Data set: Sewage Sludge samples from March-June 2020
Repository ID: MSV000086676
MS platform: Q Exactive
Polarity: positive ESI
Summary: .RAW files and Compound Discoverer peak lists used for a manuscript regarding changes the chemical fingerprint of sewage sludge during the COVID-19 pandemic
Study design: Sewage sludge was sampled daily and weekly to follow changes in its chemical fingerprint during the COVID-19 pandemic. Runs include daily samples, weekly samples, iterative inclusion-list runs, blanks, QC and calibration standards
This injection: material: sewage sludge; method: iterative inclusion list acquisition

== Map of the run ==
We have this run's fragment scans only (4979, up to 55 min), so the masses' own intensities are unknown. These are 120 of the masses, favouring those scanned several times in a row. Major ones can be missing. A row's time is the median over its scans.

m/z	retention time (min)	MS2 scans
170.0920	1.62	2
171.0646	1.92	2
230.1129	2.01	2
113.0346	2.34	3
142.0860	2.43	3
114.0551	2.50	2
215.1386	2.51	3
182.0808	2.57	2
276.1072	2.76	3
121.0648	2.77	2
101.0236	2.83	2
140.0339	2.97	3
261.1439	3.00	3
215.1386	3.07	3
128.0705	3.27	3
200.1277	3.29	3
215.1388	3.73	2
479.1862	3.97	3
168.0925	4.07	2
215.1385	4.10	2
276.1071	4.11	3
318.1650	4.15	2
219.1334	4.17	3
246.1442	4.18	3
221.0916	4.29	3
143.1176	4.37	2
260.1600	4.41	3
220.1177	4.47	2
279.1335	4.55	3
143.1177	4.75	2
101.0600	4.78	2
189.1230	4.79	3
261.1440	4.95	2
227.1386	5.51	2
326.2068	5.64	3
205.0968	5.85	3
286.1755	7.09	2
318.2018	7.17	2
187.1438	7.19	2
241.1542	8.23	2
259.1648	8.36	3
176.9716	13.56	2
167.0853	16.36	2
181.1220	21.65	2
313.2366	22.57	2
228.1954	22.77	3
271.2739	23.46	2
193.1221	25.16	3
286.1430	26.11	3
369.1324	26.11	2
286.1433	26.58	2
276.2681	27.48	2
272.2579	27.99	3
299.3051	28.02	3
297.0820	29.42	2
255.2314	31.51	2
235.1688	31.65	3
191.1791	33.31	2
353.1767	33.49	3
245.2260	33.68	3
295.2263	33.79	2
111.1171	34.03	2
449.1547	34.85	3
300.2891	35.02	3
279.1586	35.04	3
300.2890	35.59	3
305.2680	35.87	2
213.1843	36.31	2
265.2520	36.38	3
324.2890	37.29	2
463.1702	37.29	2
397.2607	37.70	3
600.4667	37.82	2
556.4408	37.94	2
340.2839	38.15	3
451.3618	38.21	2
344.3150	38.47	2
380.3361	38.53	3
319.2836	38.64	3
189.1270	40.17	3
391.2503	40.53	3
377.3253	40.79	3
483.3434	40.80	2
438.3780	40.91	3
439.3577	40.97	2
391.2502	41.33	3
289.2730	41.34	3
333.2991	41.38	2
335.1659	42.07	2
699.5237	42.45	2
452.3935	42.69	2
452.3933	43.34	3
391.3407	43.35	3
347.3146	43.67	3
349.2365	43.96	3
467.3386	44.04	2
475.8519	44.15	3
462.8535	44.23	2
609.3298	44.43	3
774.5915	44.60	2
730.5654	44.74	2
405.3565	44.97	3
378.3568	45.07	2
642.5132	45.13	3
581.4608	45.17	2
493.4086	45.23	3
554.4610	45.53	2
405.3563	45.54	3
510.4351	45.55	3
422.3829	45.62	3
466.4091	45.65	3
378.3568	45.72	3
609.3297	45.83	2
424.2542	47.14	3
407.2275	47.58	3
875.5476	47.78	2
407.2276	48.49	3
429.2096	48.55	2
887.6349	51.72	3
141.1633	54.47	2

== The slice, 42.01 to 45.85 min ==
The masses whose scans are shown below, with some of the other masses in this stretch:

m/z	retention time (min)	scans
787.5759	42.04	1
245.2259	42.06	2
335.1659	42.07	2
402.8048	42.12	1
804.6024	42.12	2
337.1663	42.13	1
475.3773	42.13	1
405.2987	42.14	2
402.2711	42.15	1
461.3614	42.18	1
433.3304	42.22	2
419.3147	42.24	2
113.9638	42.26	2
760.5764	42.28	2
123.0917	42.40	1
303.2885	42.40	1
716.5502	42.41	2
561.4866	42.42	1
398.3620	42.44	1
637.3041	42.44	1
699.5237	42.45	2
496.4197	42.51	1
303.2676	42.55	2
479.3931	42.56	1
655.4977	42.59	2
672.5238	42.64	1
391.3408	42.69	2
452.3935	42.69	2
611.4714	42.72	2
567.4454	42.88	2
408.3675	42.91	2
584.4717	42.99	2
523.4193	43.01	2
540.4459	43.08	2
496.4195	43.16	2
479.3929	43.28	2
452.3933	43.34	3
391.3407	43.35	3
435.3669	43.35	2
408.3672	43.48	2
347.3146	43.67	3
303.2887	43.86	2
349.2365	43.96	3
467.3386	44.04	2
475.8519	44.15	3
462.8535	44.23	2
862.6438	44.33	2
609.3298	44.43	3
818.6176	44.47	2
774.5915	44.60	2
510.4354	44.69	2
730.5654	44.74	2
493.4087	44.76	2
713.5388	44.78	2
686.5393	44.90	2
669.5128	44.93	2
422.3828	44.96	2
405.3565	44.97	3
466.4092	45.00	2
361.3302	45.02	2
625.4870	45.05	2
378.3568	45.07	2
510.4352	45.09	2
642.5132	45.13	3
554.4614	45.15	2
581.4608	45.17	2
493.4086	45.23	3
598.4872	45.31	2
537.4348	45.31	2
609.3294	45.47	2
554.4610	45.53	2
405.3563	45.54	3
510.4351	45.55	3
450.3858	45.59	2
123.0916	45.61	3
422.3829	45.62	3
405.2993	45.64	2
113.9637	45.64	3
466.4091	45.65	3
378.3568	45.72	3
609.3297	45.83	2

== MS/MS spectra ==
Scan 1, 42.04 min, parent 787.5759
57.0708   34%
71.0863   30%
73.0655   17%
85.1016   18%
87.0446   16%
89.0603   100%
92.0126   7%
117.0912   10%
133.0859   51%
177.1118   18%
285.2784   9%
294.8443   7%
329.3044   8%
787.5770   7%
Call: Fragments: 177.1118 C8H17O4+, 133.0859 C6H13O3+, 89.0603 C4H9O2+, 85.1016 C6H13+, 71.0863 C5H11+, 57.0708 C4H9+. [M+H]+ of C40H82O14; a weak lead is CCCCCCCCCCCCCCOCCOCCOCCOCCOCCOCCOCCOCCOCCOCCOCCOCCOCCO or something close to it.
Possible structures for C40H82O14 [M+H]+ (probability):
CCCCCCCCCCCCCCOCCOCCOCCOCCOCCOCCOCCOCCOCCOCCOCCOCCOCCO, p=0.41
not listed, p=0.59

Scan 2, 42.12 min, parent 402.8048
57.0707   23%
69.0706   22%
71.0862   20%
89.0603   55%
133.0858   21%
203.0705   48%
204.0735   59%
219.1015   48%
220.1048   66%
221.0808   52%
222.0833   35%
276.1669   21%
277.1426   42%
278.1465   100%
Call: Fragments with one fitting formula: 89.0603 C4H9O2+, 71.0862 C5H11+. Often a marker: 89.0603 (polyethylene glycol unit); isomers are possible.

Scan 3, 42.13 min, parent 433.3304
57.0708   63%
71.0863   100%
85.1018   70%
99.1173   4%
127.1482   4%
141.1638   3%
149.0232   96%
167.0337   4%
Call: Ion C27H45O4+, likely [M+H]+ of C27H44O4; structure open. Likely class: Benzene and substituted derivatives.
Possible structures for C27H44O4 [M+H]+ (probability):
CC(C)CCCCCCCOC(=O)c1ccccc1C(=O)OCCCCCCC(C)C, p=0.14
2-O-decyl 1-O-nonyl benzene-1,2-dicarboxylate, CCCCCCCCCCOC(=O)c1ccccc1C(=O)OCCCCCCCCC, p=0.09
not listed, p=0.77

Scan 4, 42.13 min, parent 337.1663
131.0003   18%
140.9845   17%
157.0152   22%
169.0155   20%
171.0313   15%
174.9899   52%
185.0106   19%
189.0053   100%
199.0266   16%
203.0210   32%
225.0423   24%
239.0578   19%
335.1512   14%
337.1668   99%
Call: Likely metal adduct ion.

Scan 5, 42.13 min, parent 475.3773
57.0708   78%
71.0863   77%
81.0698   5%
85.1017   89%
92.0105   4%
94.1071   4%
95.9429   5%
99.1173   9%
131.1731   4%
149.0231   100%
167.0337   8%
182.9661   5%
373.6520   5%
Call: Ion C30H51O4+, likely [M+H]+ of C30H50O4; structure open. Likely class: Benzene and substituted derivatives.
Possible structures for C30H50O4 [M+H]+ (probability):
bis(9-methyldecyl) benzene-1,2-dicarboxylate, CC(C)CCCCCCCCOC(=O)c1ccccc1C(=O)OCCCCCCCCC(C)C, p=0.15
Diundecyl phthalate, CCCCCCCCCCCOC(=O)c1ccccc1C(=O)OCCCCCCCCCCC, p=0.07
bis(3,7,7-trimethyloctyl) benzene-1,2-dicarboxylate, CC(CCCC(C)(C)C)CCOC(=O)c1ccccc1C(=O)OCCC(C)CCCC(C)(C)C, p=0.05
not listed, p=0.73

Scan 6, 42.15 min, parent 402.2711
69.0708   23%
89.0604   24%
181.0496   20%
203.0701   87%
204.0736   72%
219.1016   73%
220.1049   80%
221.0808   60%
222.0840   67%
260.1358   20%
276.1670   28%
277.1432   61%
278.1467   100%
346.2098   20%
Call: Losses from the precursor: C4H8 to 346.2098.

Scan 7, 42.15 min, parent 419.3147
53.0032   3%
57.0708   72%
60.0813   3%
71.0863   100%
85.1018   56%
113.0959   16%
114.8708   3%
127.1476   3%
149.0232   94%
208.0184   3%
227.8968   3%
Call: Fragments with one fitting formula: 113.0959 C7H13O+, 85.1018 C6H13+.

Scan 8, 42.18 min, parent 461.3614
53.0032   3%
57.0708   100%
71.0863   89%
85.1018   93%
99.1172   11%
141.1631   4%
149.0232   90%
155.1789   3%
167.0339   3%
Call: [M+H]+ of C29H48O4; a weak lead is CC(C)CCCCCCCCOC(=O)c1ccccc1C(=O)OCCCCCCCC(C)C or something close to it. Likely class: Benzene and substituted derivatives.
Possible structures for C29H48O4 [M+H]+ (probability):
CC(C)CCCCCCCCOC(=O)c1ccccc1C(=O)OCCCCCCCC(C)C, p=0.16
1-O-decyl 2-O-undecyl benzene-1,2-dicarboxylate, CCCCCCCCCCCOC(=O)c1ccccc1C(=O)OCCCCCCCCCC, p=0.08
CC(C)CCCCCCCCCCOC(=O)c1ccccc1C(=O)OCCCCCC(C)C, p=0.05
1-O-decyl 2-O-(9-methyldecyl) benzene-1,2-dicarboxylate, CCCCCCCCCCOC(=O)c1ccccc1C(=O)OCCCCCCCCC(C)C, p=0.04
2-O-(8-methylnonyl) 1-O-undecyl benzene-1,2-dicarboxylate, CCCCCCCCCCCOC(=O)c1ccccc1C(=O)OCCCCCCCC(C)C, p=0.03
not listed, p=0.64

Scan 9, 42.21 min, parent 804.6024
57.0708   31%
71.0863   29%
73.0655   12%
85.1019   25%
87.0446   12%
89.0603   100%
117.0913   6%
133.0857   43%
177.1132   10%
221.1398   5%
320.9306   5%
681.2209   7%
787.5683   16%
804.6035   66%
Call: Appears at about the same time as scan 1, and together they fit one molecule, C40H82O14, as [M+H]+ there and [M+NH4]+ here. [M+NH4]+ of C40H82O14; a weak lead is CCCCCCCCCCCCCCOCCOCCOCCOCCOCCOCCOCCOCCOCCOCCOCCOCCOCCO or something close to it. Likely class: Organooxygen compounds.

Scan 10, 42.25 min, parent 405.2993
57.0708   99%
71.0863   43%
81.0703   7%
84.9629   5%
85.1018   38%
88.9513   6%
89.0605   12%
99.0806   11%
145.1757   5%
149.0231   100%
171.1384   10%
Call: Ion C25H41O4+, likely [M+H]+ of C25H40O4; structure open. Likely class: Benzene and substituted derivatives.
Possible structures for C25H40O4 [M+H]+ (probability):
1-O-heptyl 2-O-(8-methylnonyl) benzene-1,2-dicarboxylate, CCCCCCCOC(=O)c1ccccc1C(=O)OCCCCCCCC(C)C, p=0.20
CC(C)CCCCCCCOC(=O)c1ccccc1C(=O)OCCCCC(C)C (in silico), p=0.10
CC(C)CCCCCCOC(=O)c1ccccc1C(=O)OCCCCCC(C)C, p=0.05
CCCCCCCCCCOC(=O)c1ccccc1C(=O)OC(C(C)C)C(C)C, p=0.04
not listed, p=0.61

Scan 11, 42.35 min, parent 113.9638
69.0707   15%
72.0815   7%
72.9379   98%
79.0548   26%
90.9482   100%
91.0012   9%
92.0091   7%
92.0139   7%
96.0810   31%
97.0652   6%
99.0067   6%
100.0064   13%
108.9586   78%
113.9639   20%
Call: Probably not a sample metabolite as such: iron adduct ion, FeC2H4NO+.

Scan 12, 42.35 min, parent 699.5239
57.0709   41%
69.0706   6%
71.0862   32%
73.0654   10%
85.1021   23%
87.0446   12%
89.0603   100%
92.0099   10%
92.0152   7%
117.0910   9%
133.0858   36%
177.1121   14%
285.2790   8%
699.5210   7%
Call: Assigned product ions: 133.0858 C6H13O3+, 89.0603 C4H9O2+, 71.0862 C5H11+, 57.0709 C4H9+. [M+H]+ of C36H74O12; a weak lead is CCCCCCCCCCCCCCOCCOCCOCCOCCOCCOCCOCCOCCOCCOCCOCCO or something close to it. Likely class: Organooxygen compounds.

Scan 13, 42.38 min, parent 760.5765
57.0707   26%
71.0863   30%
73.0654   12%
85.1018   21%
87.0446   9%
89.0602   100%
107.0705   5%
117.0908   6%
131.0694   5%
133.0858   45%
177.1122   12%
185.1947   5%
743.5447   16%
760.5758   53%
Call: [M+NH4]+ of C38H78O13; a weak lead is CCCCCCCCCCCCCCOCCOCCOCCOCCOCCOCCOCCOCCOCCOCCOCCOCCO or something close to it.

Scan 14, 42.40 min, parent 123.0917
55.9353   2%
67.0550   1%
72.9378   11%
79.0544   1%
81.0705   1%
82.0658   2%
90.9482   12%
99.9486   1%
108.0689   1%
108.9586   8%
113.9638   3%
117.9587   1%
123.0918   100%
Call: Best ion formula, uncertain: C7H11N2+. This spectrum alone may not be enough to confirm it.

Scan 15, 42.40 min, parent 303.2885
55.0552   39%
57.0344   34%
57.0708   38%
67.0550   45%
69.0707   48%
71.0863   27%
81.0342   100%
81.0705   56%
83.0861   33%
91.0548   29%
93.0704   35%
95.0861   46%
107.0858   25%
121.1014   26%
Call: Fragments with one fitting formula: 95.0861 C7H11+, 93.0704 C7H9+, 91.0548 C7H7+, 83.0861 C6H11+, 81.0705 C6H9+. Often a marker: 91.0548 (benzyl or tropylium); isomers are possible.

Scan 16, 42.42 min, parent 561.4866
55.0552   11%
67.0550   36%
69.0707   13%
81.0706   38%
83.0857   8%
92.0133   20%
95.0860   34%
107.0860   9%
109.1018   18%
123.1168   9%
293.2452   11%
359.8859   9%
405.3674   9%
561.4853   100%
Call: Fragments with one fitting formula: 123.1168 C9H15+, 109.1018 C8H13+, 107.0860 C8H11+, 95.0860 C7H11+, 83.0857 C6H11+.

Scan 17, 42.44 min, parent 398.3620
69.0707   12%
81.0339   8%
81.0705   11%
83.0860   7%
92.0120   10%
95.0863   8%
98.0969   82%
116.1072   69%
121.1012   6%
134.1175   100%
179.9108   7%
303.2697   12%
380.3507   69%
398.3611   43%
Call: Tentatively the lipid FA 18:1 amide of diisopropanolamine (C24H47NO3, [M+H]+).

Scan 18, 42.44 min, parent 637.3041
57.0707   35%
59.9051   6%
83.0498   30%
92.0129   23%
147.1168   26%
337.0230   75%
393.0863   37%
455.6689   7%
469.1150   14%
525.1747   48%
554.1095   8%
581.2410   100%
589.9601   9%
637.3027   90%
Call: Fragments with one fitting formula: 147.1168 C11H15+, 83.0498 C5H7O+.

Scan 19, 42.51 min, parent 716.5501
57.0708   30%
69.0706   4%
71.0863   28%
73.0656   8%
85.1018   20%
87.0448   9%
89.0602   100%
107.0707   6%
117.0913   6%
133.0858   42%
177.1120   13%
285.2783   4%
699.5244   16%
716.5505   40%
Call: Comes out with scan 12, and together they fit one molecule, C36H74O12, as [M+H]+ there and [M+NH4]+ here. [M+NH4]+ of C36H74O12; a weak lead is CCCCCCCCCCCCCCOCCOCCOCCOCCOCCOCCOCCOCCOCCOCCOCCO or something close to it. Likely class: Organooxygen compounds.

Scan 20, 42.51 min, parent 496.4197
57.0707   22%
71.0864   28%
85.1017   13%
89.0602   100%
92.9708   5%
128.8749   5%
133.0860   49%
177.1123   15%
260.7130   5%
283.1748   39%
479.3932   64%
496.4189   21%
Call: [M+NH4]+ of C26H54O7; a weak lead is 3,6,9,12,15,18-Hexaoxadotriacontan-1-ol, CCCCCCCCCCCCCCOCCOCCOCCOCCOCCOCCO or something close to it. Likely class: Organooxygen compounds.

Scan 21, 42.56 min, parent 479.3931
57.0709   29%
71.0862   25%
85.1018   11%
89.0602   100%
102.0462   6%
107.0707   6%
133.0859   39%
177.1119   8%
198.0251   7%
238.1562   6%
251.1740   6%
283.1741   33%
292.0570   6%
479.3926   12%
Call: Appears at about the same time as scan 20, and together they fit one molecule, C26H54O7, as [M+NH4]+ there and [M+H]+ here. [M+H]+ of C26H54O7; a weak lead is 3,6,9,12,15,18-Hexaoxadotriacontan-1-ol, CCCCCCCCCCCCCCOCCOCCOCCOCCOCCOCCO or something close to it. Likely class: Organooxygen compounds.

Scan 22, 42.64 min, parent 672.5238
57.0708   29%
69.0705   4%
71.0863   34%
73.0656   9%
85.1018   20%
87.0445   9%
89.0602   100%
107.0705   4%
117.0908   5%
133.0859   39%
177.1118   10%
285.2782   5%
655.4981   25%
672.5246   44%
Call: Assigned ions: 133.0859 C6H13O3+, 89.0602 C4H9O2+. [M+NH4]+ of C34H70O11; a weak lead is CCCCCCCCCCCCCCOCCOCCOCCOCCOCCOCCOCCOCCOCCOCCO or something close to it. Likely class: Organooxygen compounds.

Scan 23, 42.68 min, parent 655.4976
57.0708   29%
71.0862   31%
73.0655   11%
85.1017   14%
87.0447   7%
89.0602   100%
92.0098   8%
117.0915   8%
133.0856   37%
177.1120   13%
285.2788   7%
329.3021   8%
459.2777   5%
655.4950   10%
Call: Appears at about the same time as scan 22, and the two masses fit one molecule, C34H70O11, as [M+NH4]+ there and [M+H]+ here. [M+H]+ of C34H70O11; a weak lead is CCCCCCCCCCCCCCOCCOCCOCCOCCOCCOCCOCCOCCOCCOCCO or something close to it. Likely class: Organooxygen compounds.

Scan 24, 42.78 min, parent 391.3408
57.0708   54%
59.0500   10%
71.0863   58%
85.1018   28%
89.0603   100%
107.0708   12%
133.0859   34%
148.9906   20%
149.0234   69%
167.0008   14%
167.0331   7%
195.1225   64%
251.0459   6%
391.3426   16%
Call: Fragments: 195.1225 C8H19O5+, 71.0863 C5H11+, 57.0708 C4H9+. [M+H]+ of C22H46O5; a weak lead is 2-[2-[2-(2-tetradecoxyethoxy)ethoxy]ethoxy]ethanol, CCCCCCCCCCCCCCOCCOCCOCCOCCO or something close to it. Likely class: Organooxygen compounds.

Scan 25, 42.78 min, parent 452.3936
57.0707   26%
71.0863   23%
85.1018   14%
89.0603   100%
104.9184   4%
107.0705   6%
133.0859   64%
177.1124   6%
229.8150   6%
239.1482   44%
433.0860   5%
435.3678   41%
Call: Fragments: 107.0705 C4H11O3+, 85.1018 C6H13+, 71.0863 C5H11+, 57.0707 C4H9+. [M+NH4]+ of C24H50O6; a weak lead is CCCCCCCCCCCCCCOCCOCCOCCOCCOCCO or something close to it. Likely class: Organooxygen compounds.

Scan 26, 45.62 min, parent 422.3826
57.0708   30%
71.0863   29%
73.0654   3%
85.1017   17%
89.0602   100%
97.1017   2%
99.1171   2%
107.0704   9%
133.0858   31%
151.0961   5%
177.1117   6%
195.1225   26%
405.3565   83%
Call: [M+NH4]+ of C23H48O5; probably 2-[2-[2-(2-pentadecoxyethoxy)ethoxy]ethoxy]ethanol, CCCCCCCCCCCCCCCOCCOCCOCCOCCO or a near isomer. Likely class: Organooxygen compounds.

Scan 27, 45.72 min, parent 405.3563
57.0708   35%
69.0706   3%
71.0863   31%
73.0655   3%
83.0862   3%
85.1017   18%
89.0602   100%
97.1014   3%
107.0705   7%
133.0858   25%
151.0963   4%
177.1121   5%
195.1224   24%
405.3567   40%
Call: Elutes with scan 26, and together they fit one molecule, C23H48O5, as [M+NH4]+ there and [M+H]+ here. That would make the ion C23H49O5+.

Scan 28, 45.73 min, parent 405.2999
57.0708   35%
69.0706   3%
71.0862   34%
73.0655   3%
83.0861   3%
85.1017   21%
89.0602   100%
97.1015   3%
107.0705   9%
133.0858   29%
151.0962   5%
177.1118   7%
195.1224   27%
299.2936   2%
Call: Fragment formulas: 71.0862 C5H11+, 57.0708 C4H9+. Best ion formula, uncertain: C25H41O4+.

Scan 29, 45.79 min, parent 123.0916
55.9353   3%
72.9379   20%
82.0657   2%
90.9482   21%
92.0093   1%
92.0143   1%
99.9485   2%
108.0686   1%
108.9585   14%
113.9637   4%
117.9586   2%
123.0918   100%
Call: Best ion formula, uncertain: C7H11N2+. This spectrum alone may not be enough to confirm it.

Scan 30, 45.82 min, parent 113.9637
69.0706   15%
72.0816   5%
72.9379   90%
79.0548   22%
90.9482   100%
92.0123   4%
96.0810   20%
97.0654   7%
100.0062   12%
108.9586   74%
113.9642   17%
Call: Probably not a sample metabolite as such: iron adduct ion, FeC2H4NO+.

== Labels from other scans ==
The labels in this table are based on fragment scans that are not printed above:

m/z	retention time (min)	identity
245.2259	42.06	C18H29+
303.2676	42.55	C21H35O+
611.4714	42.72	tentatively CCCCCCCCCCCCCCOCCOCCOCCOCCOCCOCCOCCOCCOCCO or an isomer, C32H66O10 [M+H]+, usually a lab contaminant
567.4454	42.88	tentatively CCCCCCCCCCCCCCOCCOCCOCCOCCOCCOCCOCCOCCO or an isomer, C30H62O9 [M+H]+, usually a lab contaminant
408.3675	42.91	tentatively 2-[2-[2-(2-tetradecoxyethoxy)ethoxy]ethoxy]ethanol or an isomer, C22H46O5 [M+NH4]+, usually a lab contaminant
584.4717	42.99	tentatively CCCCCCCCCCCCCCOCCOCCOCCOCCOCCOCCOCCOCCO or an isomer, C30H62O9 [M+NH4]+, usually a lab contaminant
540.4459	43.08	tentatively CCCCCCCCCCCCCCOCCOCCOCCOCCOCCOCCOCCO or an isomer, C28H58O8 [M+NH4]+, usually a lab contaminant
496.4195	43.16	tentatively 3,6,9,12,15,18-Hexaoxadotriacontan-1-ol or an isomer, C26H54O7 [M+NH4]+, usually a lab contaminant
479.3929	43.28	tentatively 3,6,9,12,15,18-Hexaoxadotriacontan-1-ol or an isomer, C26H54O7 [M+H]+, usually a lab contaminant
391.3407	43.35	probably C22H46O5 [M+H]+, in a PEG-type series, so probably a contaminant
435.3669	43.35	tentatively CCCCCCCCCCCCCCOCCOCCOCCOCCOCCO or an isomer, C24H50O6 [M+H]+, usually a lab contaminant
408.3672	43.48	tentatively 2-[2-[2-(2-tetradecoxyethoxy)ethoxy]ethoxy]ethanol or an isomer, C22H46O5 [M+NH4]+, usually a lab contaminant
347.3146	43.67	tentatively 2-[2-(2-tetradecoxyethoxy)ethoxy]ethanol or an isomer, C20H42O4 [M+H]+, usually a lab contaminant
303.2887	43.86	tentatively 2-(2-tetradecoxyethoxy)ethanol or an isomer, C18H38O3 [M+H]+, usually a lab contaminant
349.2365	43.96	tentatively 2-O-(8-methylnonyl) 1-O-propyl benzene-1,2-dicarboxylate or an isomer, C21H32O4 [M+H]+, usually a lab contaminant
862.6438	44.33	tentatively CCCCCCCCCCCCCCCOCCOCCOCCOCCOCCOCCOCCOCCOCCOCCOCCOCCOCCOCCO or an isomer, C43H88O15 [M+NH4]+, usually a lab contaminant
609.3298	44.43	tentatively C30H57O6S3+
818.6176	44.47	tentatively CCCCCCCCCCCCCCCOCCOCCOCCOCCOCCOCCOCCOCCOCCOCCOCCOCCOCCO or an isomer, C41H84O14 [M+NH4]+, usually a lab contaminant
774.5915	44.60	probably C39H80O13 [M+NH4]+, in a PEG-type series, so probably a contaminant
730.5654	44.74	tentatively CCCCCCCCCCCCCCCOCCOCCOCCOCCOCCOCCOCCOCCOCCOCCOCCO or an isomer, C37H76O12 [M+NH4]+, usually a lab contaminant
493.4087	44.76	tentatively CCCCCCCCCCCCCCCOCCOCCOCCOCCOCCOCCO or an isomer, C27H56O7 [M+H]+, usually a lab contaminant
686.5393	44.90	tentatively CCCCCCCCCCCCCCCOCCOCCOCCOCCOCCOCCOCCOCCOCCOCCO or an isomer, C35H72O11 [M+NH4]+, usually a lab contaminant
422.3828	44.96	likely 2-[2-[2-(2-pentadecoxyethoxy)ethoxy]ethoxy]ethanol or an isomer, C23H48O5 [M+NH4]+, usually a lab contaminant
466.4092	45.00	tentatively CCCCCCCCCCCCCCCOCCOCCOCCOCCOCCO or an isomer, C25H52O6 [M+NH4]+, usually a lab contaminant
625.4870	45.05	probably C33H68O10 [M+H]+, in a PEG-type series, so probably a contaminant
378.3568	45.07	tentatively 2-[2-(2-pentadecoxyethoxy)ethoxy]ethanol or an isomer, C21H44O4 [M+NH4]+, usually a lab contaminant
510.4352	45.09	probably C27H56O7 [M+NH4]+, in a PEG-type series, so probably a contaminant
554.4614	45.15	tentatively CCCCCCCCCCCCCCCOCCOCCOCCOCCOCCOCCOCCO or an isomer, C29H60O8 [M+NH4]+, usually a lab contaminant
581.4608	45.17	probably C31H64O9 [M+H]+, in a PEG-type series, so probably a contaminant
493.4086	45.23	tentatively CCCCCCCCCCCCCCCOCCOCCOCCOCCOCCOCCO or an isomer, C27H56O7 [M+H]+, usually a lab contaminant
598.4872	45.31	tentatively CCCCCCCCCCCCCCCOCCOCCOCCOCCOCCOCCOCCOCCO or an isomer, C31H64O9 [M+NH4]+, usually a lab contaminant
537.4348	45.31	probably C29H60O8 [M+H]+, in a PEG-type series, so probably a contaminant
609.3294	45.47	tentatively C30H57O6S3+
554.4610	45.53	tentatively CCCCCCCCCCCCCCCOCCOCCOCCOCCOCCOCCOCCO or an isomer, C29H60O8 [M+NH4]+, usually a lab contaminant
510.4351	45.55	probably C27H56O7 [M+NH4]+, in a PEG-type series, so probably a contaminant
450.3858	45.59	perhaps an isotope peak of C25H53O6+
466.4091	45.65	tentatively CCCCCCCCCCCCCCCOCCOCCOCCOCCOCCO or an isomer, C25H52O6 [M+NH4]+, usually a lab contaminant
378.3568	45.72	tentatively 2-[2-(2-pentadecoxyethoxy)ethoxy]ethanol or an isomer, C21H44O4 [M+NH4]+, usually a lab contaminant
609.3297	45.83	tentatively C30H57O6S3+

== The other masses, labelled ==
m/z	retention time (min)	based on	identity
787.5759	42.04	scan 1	tentatively CCCCCCCCCCCCCCOCCOCCOCCOCCOCCOCCOCCOCCOCCOCCOCCOCCOCCO or an isomer, C40H82O14 [M+H]+, usually a lab contaminant
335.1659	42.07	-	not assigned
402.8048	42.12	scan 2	not assigned
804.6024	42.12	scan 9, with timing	probably [M+NH4]+ of the molecule that gives 787.5759 (C40H82O14), usually a lab contaminant
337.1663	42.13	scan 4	probably a metal adduct ion
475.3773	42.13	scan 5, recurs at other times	probably C30H50O4 [M+H]+ (perhaps background, or a peak's tail)
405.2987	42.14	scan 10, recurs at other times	probably C25H40O4 [M+H]+ (perhaps background, or a peak's tail)
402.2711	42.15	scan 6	not assigned
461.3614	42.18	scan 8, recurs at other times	tentatively CC(C)CCCCCCCCOC(=O)c1ccccc1C(=O)OCCCCCCCC(C)C or an isomer, C29H48O4 [M+H]+, usually a lab contaminant (perhaps background, or a peak's tail)
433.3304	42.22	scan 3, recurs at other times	probably C27H44O4 [M+H]+ (perhaps background, or a peak's tail)
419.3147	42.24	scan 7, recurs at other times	not assigned (perhaps background, or a peak's tail)
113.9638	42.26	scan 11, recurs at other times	probably an iron adduct ion (perhaps background, or a peak's tail)
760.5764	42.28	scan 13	tentatively CCCCCCCCCCCCCCOCCOCCOCCOCCOCCOCCOCCOCCOCCOCCOCCOCCO or an isomer, C38H78O13 [M+NH4]+, usually a lab contaminant
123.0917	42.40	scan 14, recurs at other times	tentatively C7H11N2+ (perhaps background, or a peak's tail)
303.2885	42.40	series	likely a PEG-type polymer or detergent, in a series with steps of C2H4O
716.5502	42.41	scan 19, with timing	probably [M+NH4]+ of the molecule that gives 699.5237 (C36H74O12), usually a lab contaminant
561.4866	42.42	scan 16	not assigned
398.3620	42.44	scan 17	tentatively FA 18:1 amide of diisopropanolamine, C24H47NO3 [M+H]+, usually a lab contaminant
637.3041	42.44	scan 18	not assigned
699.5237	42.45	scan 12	tentatively CCCCCCCCCCCCCCOCCOCCOCCOCCOCCOCCOCCOCCOCCOCCOCCO or an isomer, C36H74O12 [M+H]+, usually a lab contaminant
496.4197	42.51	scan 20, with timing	probably [M+NH4]+ of the molecule that gives 479.3931 (tentatively 3,6,9,12,15,18-Hexaoxadotriacontan-1-ol or an isomer), usually a lab contaminant
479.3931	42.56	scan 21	tentatively 3,6,9,12,15,18-Hexaoxadotriacontan-1-ol or an isomer, C26H54O7 [M+H]+, usually a lab contaminant
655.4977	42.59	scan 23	tentatively CCCCCCCCCCCCCCOCCOCCOCCOCCOCCOCCOCCOCCOCCOCCO or an isomer, C34H70O11 [M+H]+, usually a lab contaminant
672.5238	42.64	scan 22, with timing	probably [M+NH4]+ of the molecule that gives 655.4977 (C34H70O11), usually a lab contaminant
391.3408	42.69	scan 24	tentatively 2-[2-[2-(2-tetradecoxyethoxy)ethoxy]ethoxy]ethanol or an isomer, C22H46O5 [M+H]+, usually a lab contaminant
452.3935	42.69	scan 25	tentatively CCCCCCCCCCCCCCOCCOCCOCCOCCOCCO or an isomer, C24H50O6 [M+NH4]+, usually a lab contaminant
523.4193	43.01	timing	probably [M+H]+ of the molecule that gives 540.4459 (tentatively CCCCCCCCCCCCCCOCCOCCOCCOCCOCCOCCOCCO or an isomer), usually a lab contaminant
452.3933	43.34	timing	probably [M+NH4]+ of the molecule that gives 435.3669 (tentatively CCCCCCCCCCCCCCOCCOCCOCCOCCOCCO or an isomer), usually a lab contaminant
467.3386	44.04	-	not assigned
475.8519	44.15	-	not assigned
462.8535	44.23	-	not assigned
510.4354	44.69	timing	probably [M+NH4]+ of the molecule that gives 493.4087 (tentatively CCCCCCCCCCCCCCCOCCOCCOCCOCCOCCOCCO or an isomer), usually a lab contaminant
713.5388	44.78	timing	probably [M+H]+ of the molecule that gives 730.5654 (C37H76O12), usually a lab contaminant
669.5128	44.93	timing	probably [M+H]+ of the molecule that gives 686.5393 (C35H72O11), usually a lab contaminant
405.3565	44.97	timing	probably [M+H]+ of the molecule that gives 422.3828 (C23H48O5), usually a lab contaminant
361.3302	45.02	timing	probably [M+H]+ of the molecule that gives 378.3568 (tentatively 2-[2-(2-pentadecoxyethoxy)ethoxy]ethanol or an isomer), usually a lab contaminant
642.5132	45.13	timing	probably [M+NH4]+ of the molecule that gives 625.4870 (C33H68O10), in a PEG-type series, so probably a contaminant
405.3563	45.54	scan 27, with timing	probably [M+H]+ of the molecule that gives 422.3829 (C23H48O5), usually a lab contaminant
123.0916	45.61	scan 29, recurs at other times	tentatively C7H11N2+ (perhaps background, or a peak's tail)
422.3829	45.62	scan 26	likely 2-[2-[2-(2-pentadecoxyethoxy)ethoxy]ethoxy]ethanol or an isomer, C23H48O5 [M+NH4]+, usually a lab contaminant
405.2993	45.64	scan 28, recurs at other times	tentatively C25H41O4+ (perhaps background, or a peak's tail)
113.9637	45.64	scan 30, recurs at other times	probably an iron adduct ion (perhaps background, or a peak's tail)

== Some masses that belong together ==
- At 42.04 min, 2 masses probably come from one molecule, tentatively CCCCCCCCCCCCCCOCCOCCOCCOCCOCCOCCOCCOCCOCCOCCOCCOCCOCCO or an isomer (C40H82O14), usually a lab contaminant: 787.5759 [M+H]+ and 804.6024 [M+NH4]+.
- At 42.45 min, 2 masses probably come from one molecule, tentatively CCCCCCCCCCCCCCOCCOCCOCCOCCOCCOCCOCCOCCOCCOCCOCCO or an isomer (C36H74O12), usually a lab contaminant: 699.5237 [M+H]+ and 716.5502 [M+NH4]+.
- At 42.56 min, 2 masses probably come from one molecule, tentatively 3,6,9,12,15,18-Hexaoxadotriacontan-1-ol or an isomer (C26H54O7), usually a lab contaminant: 479.3931 [M+H]+ and 496.4197 [M+NH4]+.
- At 42.59 min, 2 masses probably come from one molecule, tentatively CCCCCCCCCCCCCCOCCOCCOCCOCCOCCOCCOCCOCCOCCOCCO or an isomer (C34H70O11), usually a lab contaminant: 655.4977 [M+H]+ and 672.5238 [M+NH4]+.
- At 43.08 min, 2 masses probably come from one molecule, tentatively CCCCCCCCCCCCCCOCCOCCOCCOCCOCCOCCOCCO or an isomer (C28H58O8), usually a lab contaminant: 540.4459 [M+NH4]+ and 523.4193 [M+H]+.
- At 43.35 min, 2 masses probably come from one molecule, tentatively CCCCCCCCCCCCCCOCCOCCOCCOCCOCCO or an isomer (C24H50O6), usually a lab contaminant: 435.3669 [M+H]+ and 452.3933 [M+NH4]+.
- At 44.74 min, 2 masses probably come from one molecule, tentatively CCCCCCCCCCCCCCCOCCOCCOCCOCCOCCOCCOCCOCCOCCOCCOCCO or an isomer (C37H76O12), usually a lab contaminant: 730.5654 [M+NH4]+ and 713.5388 [M+H]+.
- At 44.76 min, 2 masses probably come from one molecule, tentatively CCCCCCCCCCCCCCCOCCOCCOCCOCCOCCOCCO or an isomer (C27H56O7), usually a lab contaminant: 493.4087 [M+H]+ and 510.4354 [M+NH4]+.
- At 44.90 min, 2 masses probably come from one molecule, tentatively CCCCCCCCCCCCCCCOCCOCCOCCOCCOCCOCCOCCOCCOCCOCCO or an isomer (C35H72O11), usually a lab contaminant: 686.5393 [M+NH4]+ and 669.5128 [M+H]+.
- At 44.96 min, 2 masses probably come from one molecule, likely 2-[2-[2-(2-pentadecoxyethoxy)ethoxy]ethoxy]ethanol or an isomer (C23H48O5), usually a lab contaminant: 422.3828 [M+NH4]+ and 405.3565 [M+H]+.
- At 45.05 min, 2 masses probably come from one molecule, C33H68O10, in a PEG-type series, so probably a contaminant: 625.4870 [M+H]+ and 642.5132 [M+NH4]+.
- At 45.07 min, 2 masses probably come from one molecule, tentatively 2-[2-(2-pentadecoxyethoxy)ethoxy]ethanol or an isomer (C21H44O4), usually a lab contaminant: 378.3568 [M+NH4]+ and 361.3302 [M+H]+.
- At 45.62 min, 2 masses probably come from one molecule, likely 2-[2-[2-(2-pentadecoxyethoxy)ethoxy]ethoxy]ethanol or an isomer (C23H48O5), usually a lab contaminant: 422.3829 [M+NH4]+ and 405.3563 [M+H]+.